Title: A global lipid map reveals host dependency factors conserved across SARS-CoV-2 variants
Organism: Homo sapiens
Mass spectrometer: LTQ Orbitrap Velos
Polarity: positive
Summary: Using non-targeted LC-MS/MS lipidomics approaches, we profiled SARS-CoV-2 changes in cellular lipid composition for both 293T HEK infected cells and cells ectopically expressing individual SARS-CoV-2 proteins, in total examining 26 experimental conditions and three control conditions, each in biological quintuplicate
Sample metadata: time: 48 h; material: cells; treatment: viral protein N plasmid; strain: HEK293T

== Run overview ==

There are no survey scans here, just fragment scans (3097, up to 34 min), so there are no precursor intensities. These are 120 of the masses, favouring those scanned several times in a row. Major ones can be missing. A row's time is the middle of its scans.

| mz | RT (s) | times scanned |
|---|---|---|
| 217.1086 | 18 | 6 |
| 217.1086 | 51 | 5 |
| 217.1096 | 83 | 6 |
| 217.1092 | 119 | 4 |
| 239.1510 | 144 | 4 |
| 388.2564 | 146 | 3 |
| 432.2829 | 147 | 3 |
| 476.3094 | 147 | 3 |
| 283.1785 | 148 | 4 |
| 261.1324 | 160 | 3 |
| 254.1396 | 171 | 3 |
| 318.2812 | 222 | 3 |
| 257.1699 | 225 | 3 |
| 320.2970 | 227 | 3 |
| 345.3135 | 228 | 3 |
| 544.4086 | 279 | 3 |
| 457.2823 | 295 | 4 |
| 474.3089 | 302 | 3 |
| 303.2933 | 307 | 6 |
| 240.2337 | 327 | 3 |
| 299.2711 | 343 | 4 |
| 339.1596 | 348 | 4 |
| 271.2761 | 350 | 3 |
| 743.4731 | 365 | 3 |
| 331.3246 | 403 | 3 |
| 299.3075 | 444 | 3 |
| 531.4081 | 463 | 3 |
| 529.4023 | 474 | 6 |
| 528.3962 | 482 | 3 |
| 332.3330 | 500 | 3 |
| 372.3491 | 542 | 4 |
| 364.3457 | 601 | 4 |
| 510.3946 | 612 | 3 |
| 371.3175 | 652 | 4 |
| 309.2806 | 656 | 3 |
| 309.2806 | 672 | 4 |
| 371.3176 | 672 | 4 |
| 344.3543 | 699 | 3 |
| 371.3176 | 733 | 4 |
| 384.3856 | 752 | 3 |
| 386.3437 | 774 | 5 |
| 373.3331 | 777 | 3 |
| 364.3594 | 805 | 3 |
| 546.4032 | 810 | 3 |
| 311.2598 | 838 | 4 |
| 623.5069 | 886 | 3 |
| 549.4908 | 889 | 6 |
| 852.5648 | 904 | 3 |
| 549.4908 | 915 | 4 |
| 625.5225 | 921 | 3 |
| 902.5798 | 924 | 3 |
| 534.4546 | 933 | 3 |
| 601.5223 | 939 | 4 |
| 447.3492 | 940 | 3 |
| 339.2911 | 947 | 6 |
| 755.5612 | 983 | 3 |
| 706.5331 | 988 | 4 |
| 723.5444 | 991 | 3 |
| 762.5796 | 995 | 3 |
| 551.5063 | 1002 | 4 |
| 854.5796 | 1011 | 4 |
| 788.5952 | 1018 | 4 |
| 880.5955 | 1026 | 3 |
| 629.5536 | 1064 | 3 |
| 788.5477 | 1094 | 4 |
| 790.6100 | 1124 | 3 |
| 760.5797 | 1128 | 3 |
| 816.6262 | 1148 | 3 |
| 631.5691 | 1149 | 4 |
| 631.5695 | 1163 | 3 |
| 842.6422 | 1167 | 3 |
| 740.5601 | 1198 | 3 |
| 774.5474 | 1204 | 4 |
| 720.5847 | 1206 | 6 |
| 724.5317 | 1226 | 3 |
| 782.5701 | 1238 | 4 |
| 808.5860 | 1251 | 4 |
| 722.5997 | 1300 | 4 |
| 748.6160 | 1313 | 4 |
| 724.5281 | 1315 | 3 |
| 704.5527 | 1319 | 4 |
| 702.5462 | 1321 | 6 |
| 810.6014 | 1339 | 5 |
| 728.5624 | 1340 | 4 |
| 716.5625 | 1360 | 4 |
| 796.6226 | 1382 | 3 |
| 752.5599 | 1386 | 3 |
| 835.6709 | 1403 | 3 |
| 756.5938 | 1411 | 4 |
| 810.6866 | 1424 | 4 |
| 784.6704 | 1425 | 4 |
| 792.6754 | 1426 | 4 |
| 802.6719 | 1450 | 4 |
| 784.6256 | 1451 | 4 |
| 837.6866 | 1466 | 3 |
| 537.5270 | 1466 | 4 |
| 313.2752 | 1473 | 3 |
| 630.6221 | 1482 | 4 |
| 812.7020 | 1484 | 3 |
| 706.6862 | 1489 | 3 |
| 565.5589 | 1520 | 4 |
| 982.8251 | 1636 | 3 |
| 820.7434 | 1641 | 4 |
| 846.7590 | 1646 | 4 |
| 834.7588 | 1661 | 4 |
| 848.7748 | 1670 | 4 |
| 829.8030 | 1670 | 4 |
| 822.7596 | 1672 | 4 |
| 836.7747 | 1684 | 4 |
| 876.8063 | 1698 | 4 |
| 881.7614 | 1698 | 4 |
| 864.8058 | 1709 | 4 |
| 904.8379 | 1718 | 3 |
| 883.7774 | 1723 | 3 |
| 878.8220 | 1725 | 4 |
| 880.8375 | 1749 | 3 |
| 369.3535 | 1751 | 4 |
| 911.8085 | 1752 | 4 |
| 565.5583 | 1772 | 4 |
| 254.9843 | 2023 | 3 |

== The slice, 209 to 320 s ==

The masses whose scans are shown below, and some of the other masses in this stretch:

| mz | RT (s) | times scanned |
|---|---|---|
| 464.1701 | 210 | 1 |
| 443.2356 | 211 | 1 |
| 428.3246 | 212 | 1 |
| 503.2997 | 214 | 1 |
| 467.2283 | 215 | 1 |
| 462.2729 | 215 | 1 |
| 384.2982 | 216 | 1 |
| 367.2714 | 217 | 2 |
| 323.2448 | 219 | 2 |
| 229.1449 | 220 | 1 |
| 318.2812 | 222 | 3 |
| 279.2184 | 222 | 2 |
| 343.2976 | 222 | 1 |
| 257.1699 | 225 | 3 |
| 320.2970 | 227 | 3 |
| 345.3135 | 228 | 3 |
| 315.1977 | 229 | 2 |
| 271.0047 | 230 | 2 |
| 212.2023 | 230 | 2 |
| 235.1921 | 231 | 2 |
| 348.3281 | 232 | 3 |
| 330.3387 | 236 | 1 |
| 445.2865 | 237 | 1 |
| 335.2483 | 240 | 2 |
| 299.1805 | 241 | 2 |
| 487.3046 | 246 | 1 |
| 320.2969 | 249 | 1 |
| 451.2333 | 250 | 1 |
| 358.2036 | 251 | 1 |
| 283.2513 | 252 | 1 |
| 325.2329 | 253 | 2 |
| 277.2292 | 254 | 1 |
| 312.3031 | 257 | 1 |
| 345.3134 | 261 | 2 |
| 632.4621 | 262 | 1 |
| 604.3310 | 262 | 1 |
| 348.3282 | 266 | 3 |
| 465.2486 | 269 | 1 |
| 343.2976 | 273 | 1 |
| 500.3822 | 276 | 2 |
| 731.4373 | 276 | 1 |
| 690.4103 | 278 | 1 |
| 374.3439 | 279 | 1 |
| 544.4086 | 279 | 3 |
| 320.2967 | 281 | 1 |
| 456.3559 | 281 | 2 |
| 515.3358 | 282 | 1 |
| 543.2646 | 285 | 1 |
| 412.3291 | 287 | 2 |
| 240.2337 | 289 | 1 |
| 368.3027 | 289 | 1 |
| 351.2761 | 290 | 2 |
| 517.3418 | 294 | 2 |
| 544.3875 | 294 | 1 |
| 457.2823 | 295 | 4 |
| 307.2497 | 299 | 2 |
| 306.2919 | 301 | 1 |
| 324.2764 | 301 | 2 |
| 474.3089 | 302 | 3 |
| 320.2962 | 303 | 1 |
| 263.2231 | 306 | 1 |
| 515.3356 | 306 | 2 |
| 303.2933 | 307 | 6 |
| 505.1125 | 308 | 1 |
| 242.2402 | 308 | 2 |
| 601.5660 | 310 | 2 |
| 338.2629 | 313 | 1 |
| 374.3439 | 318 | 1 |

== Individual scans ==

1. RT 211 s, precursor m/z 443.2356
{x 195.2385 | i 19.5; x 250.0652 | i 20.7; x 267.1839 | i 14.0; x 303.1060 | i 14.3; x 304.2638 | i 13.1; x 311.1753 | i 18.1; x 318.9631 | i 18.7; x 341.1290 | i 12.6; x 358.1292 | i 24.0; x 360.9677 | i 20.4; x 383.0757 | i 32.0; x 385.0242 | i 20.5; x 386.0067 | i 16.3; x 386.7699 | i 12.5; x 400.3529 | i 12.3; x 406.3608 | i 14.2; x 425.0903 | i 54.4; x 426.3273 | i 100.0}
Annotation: Ion formula probably C28H31N2O3+. This scan alone may not settle the call. Much of the strong signal is not assigned to this ion.

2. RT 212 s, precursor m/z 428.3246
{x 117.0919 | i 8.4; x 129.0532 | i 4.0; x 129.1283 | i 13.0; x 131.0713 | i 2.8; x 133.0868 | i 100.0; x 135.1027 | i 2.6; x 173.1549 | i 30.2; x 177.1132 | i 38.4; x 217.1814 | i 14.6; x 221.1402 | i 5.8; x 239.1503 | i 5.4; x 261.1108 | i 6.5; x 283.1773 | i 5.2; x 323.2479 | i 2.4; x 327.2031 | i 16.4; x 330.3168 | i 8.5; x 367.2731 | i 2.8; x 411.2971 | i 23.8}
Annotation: [M+NH4]+ of C20H42O8; best candidate, uncertain: CCCCCCOCCOCCOCCOCCOCCOCCOCCO.
Peak assignments:
- 117.0919 C6H13O2+
- 129.1283 C8H17O+
- 133.0868 C6H13O3+
- 173.1549 C10H21O2+
- 177.1132 C8H17O4+
- 217.1814 C12H25O3+
- 221.1402 C10H21O5+
- 239.1503 C10H23O6+ loss of C10H23NO2
- 283.1773 C12H27O7+ loss of C8H19NO
- 327.2031 C14H31O8+ loss of C6H15N
- 411.2971 C20H43O8+ loss of NH3
Candidates for C20H42O8 [M+NH4]+, with the chance of each:
- CCCCCCOCCOCCOCCOCCOCCOCCOCCO 51%
- CCC(C)CCOCCOCCOCCOCCOCCOCCOCCO 10%
- CC(C)(C)CCOCCOCCOCCOCCOCCOCCOCCO 6%
- CCCC(C)COCCOCCOCCOCCOCCOCCOCCO 3%
- other 30%

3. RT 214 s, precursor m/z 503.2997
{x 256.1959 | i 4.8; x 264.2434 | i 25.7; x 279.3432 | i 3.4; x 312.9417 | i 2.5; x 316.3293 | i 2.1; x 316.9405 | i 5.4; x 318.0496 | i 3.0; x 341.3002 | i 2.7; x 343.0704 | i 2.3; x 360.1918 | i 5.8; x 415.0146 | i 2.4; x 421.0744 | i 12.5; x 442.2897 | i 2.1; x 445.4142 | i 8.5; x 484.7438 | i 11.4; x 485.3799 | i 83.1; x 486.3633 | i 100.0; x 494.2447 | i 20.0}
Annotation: Ion formula probably C24H43N2O9+. Another ion of the same compound would help confirm this. Much of the strong signal is not assigned to this ion.

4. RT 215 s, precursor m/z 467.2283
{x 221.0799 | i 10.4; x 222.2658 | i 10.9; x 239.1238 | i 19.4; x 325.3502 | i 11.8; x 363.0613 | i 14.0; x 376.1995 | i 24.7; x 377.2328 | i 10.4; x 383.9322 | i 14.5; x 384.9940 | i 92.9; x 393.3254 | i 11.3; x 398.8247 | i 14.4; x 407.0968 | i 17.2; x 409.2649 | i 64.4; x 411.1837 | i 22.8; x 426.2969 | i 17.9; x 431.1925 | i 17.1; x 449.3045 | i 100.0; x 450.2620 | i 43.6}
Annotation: Ion formula probably C22H36NaO9+. Another ion of the same compound would help confirm this. Much of the strong signal is not assigned to this ion.

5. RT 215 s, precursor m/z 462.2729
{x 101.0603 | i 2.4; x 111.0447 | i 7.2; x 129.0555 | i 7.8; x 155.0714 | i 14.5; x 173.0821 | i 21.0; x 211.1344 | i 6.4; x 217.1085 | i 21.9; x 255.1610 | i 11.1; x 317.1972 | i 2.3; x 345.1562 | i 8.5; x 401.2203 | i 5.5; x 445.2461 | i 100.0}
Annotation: Likely formula C22H36O9 ([M+NH4]+, ion C22H40NO9+).
Peak assignments:
- 111.0447 C6H7O2+
- 129.0555 C6H9O3+
- 155.0714 C8H11O3+
- 173.0821 C8H13O4+
- 211.1344 C12H19O3+
- 217.1085 C10H17O5+
- 255.1610 C14H23O4+
- 345.1562 C16H25O8+ loss of C6H15NO
- 401.2203 C20H33O8+ loss of C2H7NO
- 445.2461 C22H37O9+ loss of NH3

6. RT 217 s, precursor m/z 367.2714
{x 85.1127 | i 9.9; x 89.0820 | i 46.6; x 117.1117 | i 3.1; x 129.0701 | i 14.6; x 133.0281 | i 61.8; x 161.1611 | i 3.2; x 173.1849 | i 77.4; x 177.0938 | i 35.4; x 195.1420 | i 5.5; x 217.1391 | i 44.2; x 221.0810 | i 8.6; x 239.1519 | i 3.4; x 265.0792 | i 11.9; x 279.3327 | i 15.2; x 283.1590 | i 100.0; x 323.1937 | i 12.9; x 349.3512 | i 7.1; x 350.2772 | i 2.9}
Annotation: The ion is C18H39O7+. This scan alone may not settle the call. Much of the strong signal is not assigned to this ion.

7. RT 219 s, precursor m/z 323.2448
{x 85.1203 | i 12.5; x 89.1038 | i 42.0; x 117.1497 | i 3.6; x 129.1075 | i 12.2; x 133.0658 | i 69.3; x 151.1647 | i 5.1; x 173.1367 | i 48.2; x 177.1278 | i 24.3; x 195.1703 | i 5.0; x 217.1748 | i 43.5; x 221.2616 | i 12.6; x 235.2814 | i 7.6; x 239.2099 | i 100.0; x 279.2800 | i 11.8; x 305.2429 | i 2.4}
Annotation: The ion is C16H35O6+. This scan alone may not settle the call. Much of the strong signal is not assigned to this ion.

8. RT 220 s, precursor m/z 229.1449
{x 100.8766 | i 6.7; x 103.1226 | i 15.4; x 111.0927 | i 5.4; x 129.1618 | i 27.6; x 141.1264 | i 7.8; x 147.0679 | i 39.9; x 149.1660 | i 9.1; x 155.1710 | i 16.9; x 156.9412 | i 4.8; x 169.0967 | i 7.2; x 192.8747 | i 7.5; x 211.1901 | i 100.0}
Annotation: The ion is C12H21O4+. This scan alone may not settle the call. Much of the strong signal is not assigned to this ion.

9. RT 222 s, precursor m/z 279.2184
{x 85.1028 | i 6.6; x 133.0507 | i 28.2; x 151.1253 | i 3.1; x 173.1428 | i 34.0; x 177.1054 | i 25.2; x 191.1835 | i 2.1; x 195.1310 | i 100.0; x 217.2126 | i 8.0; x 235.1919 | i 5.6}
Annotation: The ion is C14H31O5+. This scan alone may not settle the call. Much of the strong signal is not assigned to this ion.

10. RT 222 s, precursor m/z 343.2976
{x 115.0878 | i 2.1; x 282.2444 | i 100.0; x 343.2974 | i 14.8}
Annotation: Ion formula probably C19H39N2O3+.
Peak assignments:
- 282.2444 C17H32NO2+ loss of C2H7NO
- 343.2974 C19H39N2O3+ (precursor)

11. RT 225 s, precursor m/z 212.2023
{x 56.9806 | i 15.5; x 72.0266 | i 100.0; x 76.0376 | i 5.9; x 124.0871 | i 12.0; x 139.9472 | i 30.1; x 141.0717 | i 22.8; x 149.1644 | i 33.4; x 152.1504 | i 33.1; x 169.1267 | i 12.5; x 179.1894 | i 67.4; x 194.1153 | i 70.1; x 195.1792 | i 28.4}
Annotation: Ion formula probably C13H26NO+. This scan alone may not settle the call. Much of the strong signal is not assigned to this ion.

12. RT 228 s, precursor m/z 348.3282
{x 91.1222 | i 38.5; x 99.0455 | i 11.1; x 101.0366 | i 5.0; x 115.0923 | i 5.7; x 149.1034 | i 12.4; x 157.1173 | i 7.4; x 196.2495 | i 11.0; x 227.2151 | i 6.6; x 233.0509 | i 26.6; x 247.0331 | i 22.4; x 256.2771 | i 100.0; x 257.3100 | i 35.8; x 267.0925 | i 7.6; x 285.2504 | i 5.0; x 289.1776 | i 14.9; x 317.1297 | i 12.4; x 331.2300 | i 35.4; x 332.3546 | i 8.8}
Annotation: Ion formula probably C23H42NO+. Much of the strong signal is not assigned to this ion.

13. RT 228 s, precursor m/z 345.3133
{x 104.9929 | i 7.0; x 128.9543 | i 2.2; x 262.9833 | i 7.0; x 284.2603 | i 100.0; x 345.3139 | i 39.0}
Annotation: Ion formula probably C19H41N2O3+. This scan alone may not settle the call.
Peak assignments:
- 284.2603 C17H34NO2+ loss of C2H7NO
- 345.3139 C19H41N2O3+ (precursor)

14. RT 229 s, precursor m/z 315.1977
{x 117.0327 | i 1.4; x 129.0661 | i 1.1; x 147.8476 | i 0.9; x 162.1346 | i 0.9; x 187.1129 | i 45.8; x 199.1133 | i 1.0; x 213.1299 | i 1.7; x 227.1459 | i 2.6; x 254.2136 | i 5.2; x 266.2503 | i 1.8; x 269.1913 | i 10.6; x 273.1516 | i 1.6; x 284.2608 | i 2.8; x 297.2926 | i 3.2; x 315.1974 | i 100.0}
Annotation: Ion formula probably C20H27O3+. This scan alone may not settle the call.
Peak assignments:
- 187.1129 C13H15O+ loss of C7H12O2
- 269.1913 C19H25O+ loss of CH2O2
- 315.1974 C20H27O3+ (precursor)
Candidates for C20H26O3 [M+H]+, with the chance of each:
- CC(C)c1ccc2c(c1)C(=O)CC1C(C)(C(=O)O)CCCC21C 10%
- other 90%

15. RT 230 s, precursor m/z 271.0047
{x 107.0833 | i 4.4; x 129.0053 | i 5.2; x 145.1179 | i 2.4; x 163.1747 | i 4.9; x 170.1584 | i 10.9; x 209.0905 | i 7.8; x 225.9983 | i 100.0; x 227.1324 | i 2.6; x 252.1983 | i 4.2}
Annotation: Reads as inorganic or metal-containing ion. This scan alone may not settle the call.

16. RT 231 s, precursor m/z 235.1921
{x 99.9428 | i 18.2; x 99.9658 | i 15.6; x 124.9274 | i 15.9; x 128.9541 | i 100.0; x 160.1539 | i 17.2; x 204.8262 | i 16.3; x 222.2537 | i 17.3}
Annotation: Ion formula probably C12H27O4+. This scan alone may not settle the call.

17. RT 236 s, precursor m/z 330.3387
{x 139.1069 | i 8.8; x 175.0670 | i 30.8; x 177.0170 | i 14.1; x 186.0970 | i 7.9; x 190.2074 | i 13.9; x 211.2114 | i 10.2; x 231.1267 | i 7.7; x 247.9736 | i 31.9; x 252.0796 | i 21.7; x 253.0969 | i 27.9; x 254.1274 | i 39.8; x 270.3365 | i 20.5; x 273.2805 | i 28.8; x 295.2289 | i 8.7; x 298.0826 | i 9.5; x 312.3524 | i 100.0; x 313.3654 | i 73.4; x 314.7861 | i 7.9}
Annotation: Ion formula probably C20H44NO2+. Much of the strong signal is not assigned to this ion.

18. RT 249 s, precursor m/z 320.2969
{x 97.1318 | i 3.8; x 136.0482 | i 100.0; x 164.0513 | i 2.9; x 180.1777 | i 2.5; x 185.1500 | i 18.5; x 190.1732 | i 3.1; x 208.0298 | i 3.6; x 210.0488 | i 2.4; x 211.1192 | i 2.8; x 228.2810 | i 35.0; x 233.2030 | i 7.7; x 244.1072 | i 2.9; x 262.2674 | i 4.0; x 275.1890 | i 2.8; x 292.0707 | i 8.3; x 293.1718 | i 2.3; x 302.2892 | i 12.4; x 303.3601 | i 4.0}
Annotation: Ion formula probably C21H38NO+. This scan alone may not settle the call. Much of the strong signal is not assigned to this ion.

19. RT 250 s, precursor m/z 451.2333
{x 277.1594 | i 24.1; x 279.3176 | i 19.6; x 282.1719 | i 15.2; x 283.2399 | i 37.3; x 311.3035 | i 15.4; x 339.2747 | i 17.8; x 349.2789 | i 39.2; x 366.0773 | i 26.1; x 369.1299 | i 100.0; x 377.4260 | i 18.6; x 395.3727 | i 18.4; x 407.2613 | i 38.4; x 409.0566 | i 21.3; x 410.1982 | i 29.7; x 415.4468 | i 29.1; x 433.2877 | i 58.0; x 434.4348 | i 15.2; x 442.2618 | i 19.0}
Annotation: Ion formula probably C22H36NaO8+. Another ion of the same compound would help confirm this. Much of the strong signal is not assigned to this ion.

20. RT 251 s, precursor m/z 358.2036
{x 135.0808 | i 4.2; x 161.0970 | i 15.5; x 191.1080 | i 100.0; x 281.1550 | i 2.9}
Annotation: [M+NH4]+ of C21H24O4, probably Bisphenol A diglycidyl ether, CC(C)(c1ccc(OCC2CO2)cc1)c1ccc(OCC2CO2)cc1.
Peak assignments:
- 135.0808 C9H11O+
- 161.0970 C11H13O+ loss of C10H15NO3
- 191.1080 C12H15O2+ (piece *C(C)(C)c1ccc(OCC2CO2)cc1)
Candidates for C21H24O4 [M+NH4]+, with the chance of each:
- Bisphenol A diglycidyl ether, CC(C)(c1ccc(OCC2CO2)cc1)c1ccc(OCC2CO2)cc1 90%
- other 10%

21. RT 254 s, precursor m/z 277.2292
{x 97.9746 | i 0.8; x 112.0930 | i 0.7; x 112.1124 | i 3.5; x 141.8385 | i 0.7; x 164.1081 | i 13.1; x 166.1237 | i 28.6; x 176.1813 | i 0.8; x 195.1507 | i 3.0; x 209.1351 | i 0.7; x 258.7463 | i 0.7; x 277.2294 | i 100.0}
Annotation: Ion formula probably C17H29N2O+.
Peak assignments:
- 112.1124 C7H14N+ loss of C10H15NO
- 164.1081 C10H14NO+ loss of C7H15N
- 166.1237 C10H16NO+ loss of C7H13N
- 195.1507 C11H19N2O+ loss of C6H10
- 277.2294 C17H29N2O+ (precursor)

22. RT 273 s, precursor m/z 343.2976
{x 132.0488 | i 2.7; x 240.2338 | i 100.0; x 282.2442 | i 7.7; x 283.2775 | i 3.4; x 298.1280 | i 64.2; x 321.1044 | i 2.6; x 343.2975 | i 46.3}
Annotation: The ion is C19H39N2O3+. Class: Carboxylic acids and derivatives.
Peak assignments:
- 240.2338 C15H30NO+ loss of C4H9NO2
- 282.2442 C17H32NO2+ loss of C2H7NO
- 343.2975 C19H39N2O3+ (precursor)

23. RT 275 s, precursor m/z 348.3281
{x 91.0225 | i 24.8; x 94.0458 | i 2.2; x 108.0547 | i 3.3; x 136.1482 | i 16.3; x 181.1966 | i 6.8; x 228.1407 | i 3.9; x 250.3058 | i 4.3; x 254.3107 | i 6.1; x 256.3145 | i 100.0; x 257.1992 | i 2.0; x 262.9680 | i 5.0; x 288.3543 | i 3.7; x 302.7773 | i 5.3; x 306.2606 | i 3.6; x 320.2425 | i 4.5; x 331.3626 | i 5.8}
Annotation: Ion formula probably C23H42NO+. This scan alone may not settle the call.

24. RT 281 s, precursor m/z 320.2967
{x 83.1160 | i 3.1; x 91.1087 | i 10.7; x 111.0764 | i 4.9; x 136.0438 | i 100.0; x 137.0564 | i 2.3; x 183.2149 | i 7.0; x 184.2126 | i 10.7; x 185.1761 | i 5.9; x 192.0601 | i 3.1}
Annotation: Ion formula probably C21H38NO+. This scan alone may not settle the call. Much of the strong signal is not assigned to this ion.

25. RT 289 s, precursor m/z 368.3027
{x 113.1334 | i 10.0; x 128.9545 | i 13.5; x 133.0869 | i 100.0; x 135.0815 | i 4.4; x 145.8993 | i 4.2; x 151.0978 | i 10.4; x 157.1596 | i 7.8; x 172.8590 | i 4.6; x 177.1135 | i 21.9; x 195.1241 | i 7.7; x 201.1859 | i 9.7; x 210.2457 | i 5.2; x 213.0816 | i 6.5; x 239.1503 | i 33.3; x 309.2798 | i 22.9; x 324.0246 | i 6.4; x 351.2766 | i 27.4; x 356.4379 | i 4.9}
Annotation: Likely formula C18H38O6 ([M+NH4]+, ion C18H42NO6+).
Peak assignments:
- 113.1334 C8H17+
- 133.0869 C6H13O3+
- 135.0815 C9H11O+
- 151.0978 C6H15O4+
- 157.1596 C10H21O+
- 177.1135 C8H17O4+
- 195.1241 C8H19O5+ loss of C10H23NO
- 201.1859 C12H25O2+
- 239.1503 C10H23O6+ loss of C8H19N
- 351.2766 C18H39O6+ loss of NH3
Candidates for C18H38O6 [M+NH4]+, with the chance of each:
- 3,6,9,12,15-Pentaoxatricosan-1-ol, CCCCCCCCOCCOCCOCCOCCOCCO 44%
- CC(C)CCCCCOCCOCCOCCOCCOCCO 8%
- CCCCC(C)CCOCCOCCOCCOCCOCCO 8%
- CCC(C)CCCCOCCOCCOCCOCCOCCO 5%
- other 35%

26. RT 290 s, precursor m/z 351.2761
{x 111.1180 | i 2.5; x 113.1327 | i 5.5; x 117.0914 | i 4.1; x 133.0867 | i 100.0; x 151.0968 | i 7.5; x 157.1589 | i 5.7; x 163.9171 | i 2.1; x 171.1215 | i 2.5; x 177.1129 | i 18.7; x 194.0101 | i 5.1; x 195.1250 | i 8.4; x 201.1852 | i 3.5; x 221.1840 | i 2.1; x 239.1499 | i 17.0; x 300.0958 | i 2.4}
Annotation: Appears at about the same time as scan 25, and the two masses fit one molecule, C18H38O6, as [M+NH4]+ there and [M+H]+ here. [M+H]+ of C18H38O6, probably 3,6,9,12,15-Pentaoxatricosan-1-ol, CCCCCCCCOCCOCCOCCOCCOCCO.
Peak assignments:
- 113.1327 C8H17+ (piece *CCCCCCCC)
- 117.0914 C6H13O2+
- 133.0867 C6H13O3+ (piece *CCOCCOCCO)
- 151.0968 C6H15O4+ (piece *OCCOCCOCCO)
- 157.1589 C10H21O+ (piece *CCOCCCCCCCC)
- 177.1129 C8H17O4+ (piece *CCOCCOCCOCCO)
- 239.1499 C10H23O6+ (piece *OCCOCCOCCOCCOCCO)
Candidates for C18H38O6 [M+H]+, with the chance of each:
- 3,6,9,12,15-Pentaoxatricosan-1-ol, CCCCCCCCOCCOCCOCCOCCOCCO 70%
- other 30%

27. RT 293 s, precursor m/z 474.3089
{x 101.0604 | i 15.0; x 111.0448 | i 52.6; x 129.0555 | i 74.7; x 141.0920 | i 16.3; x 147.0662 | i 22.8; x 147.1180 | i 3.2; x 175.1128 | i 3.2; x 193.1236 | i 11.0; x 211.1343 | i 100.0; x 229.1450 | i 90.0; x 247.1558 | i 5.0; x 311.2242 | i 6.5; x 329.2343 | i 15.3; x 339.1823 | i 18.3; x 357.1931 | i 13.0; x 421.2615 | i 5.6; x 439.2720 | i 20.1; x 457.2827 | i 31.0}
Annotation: The ion is C24H44NO8+.
Peak assignments:
- 101.0604 C5H9O2+
- 111.0448 C6H7O2+
- 129.0555 C6H9O3+
- 141.0920 C8H13O2+
- 147.0662 C6H11O4+
- 193.1236 C12H17O2+
- 211.1343 C12H19O3+
- 229.1450 C12H21O4+
- 247.1558 C12H23O5+
- 311.2242 C18H31O4+ loss of C6H13NO4
- 329.2343 C18H33O5+ loss of C6H11NO3
- 357.1931 C18H29O7+ loss of C6H15NO
- 421.2615 C24H37O6+ loss of 2 H2O + NH3
- 439.2720 C24H39O7+ loss of H2O + NH3
- 457.2827 C24H41O8+ loss of NH3

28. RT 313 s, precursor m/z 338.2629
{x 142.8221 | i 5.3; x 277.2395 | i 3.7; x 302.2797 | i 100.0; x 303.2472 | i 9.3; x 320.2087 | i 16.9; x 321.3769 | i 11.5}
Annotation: Ion formula probably C21H37ClN+. This scan alone may not settle the call. Much of the strong signal is not assigned to this ion.

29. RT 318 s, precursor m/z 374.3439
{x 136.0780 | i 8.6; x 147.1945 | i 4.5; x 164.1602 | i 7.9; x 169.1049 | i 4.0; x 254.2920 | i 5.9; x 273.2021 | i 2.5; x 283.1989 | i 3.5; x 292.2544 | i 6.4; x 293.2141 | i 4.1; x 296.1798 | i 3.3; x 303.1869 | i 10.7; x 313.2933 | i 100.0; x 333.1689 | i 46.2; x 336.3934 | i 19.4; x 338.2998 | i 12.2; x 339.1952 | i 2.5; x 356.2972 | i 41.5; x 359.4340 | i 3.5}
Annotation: Ion formula probably C25H44NO+. This scan alone may not settle the call. Much of the strong signal is not assigned to this ion.

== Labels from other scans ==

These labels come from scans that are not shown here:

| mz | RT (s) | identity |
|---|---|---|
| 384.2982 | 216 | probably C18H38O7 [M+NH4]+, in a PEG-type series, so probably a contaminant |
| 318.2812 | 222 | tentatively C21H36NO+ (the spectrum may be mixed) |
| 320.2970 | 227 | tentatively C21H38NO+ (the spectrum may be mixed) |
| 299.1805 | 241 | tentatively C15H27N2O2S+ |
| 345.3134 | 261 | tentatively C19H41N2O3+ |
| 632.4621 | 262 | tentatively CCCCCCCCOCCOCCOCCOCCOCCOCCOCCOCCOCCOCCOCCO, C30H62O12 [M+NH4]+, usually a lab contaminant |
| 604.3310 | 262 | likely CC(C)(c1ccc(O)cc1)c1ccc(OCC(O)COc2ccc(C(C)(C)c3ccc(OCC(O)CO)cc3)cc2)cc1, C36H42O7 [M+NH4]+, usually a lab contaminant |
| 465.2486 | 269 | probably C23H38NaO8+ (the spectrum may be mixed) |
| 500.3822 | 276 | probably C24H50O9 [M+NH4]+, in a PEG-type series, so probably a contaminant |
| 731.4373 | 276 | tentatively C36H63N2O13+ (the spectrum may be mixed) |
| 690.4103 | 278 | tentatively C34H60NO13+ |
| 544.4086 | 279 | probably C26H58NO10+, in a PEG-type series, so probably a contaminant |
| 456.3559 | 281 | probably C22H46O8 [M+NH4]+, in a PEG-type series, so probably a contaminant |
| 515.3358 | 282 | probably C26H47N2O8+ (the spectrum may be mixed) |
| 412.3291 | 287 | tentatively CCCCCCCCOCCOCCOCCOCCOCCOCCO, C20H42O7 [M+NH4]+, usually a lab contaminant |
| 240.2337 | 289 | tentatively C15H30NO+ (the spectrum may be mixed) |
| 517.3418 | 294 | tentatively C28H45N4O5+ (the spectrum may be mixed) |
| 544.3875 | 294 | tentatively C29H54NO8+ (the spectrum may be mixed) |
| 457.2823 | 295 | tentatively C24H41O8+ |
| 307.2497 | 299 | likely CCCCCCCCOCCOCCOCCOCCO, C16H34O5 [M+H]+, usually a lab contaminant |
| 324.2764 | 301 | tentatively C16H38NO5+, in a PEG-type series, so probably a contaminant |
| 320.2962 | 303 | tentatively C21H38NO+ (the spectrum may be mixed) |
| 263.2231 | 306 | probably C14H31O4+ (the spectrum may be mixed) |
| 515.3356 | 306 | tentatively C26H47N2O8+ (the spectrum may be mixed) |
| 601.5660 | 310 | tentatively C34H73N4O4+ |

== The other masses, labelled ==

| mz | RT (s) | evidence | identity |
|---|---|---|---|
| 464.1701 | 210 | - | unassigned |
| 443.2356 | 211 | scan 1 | tentatively C28H31N2O3+ (the spectrum may be mixed) |
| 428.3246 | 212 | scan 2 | tentatively CCCCCCOCCOCCOCCOCCOCCOCCOCCO, C20H42O8 [M+NH4]+, usually a lab contaminant |
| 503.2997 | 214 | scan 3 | tentatively C24H43N2O9+ (the spectrum may be mixed) |
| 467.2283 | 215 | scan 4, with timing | probably [M+Na]+ of the molecule that gives 462.2729 (C22H36O9) |
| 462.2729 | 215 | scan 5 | probably C22H36O9 [M+NH4]+ |
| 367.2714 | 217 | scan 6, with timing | probably [M+H]+ of the molecule that gives 384.2982 (C18H38O7), in a PEG-type series, so probably a contaminant |
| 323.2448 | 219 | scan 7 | probably C16H35O6+ (the spectrum may be mixed) |
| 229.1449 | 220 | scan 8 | probably C12H21O4+ (the spectrum may be mixed) |
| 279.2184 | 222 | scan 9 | probably C14H31O5+ (the spectrum may be mixed) |
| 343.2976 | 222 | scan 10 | tentatively C19H39N2O3+ |
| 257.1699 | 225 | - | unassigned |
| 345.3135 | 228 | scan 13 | tentatively C19H41N2O3+ |
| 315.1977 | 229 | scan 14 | tentatively C20H27O3+ |
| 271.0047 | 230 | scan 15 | probably an inorganic or metal-containing ion |
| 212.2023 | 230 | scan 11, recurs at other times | tentatively C13H26NO+ (the spectrum may be mixed) (perhaps background, or a peak's tail) |
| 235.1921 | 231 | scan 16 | tentatively C12H27O4+ |
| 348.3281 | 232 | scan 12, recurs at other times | tentatively C23H42NO+ (the spectrum may be mixed) (perhaps background, or a peak's tail) |
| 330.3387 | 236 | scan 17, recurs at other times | tentatively C20H44NO2+ (the spectrum may be mixed) (perhaps background, or a peak's tail) |
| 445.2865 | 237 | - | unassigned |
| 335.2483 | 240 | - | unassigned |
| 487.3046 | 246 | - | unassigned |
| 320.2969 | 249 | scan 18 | tentatively C21H38NO+ (the spectrum may be mixed) |
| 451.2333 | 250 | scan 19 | tentatively C22H36NaO8+ (the spectrum may be mixed) |
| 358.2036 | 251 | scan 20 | likely Bisphenol A diglycidyl ether, C21H24O4 [M+NH4]+, usually a lab contaminant |
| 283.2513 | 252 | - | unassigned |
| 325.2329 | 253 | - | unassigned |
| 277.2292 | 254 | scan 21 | tentatively C17H29N2O+ |
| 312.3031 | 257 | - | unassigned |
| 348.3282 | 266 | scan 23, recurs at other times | tentatively C23H42NO+ (perhaps background, or a peak's tail) |
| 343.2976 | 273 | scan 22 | C19H39N2O3+ |
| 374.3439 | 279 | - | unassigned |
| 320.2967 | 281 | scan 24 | tentatively C21H38NO+ (the spectrum may be mixed) |
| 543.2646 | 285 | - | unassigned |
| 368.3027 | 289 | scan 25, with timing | probably [M+NH4]+ of the molecule that gives 351.2761 (likely 3,6,9,12,15-Pentaoxatricosan-1-ol), usually a lab contaminant |
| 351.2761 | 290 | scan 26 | likely 3,6,9,12,15-Pentaoxatricosan-1-ol, C18H38O6 [M+H]+, usually a lab contaminant |
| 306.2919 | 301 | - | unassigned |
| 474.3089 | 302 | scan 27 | C24H44NO8+ |
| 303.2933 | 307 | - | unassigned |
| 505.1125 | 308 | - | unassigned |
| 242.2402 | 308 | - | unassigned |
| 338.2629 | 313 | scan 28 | tentatively C21H37ClN+ (the spectrum may be mixed) |
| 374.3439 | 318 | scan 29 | tentatively C25H44NO+ (the spectrum may be mixed) |

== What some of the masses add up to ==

- At 215 s, 2 masses probably come from one molecule, C22H36O9: 462.2729 [M+NH4]+ and 467.2283 [M+Na]+.
- At 216 s, 2 masses probably come from one molecule, C18H38O7, in a PEG-type series, so probably a contaminant: 384.2982 [M+NH4]+ and 367.2714 [M+H]+.
- At 290 s, 2 masses probably come from one molecule, likely 3,6,9,12,15-Pentaoxatricosan-1-ol (C18H38O6), usually a lab contaminant: 351.2761 [M+H]+ and 368.3027 [M+NH4]+.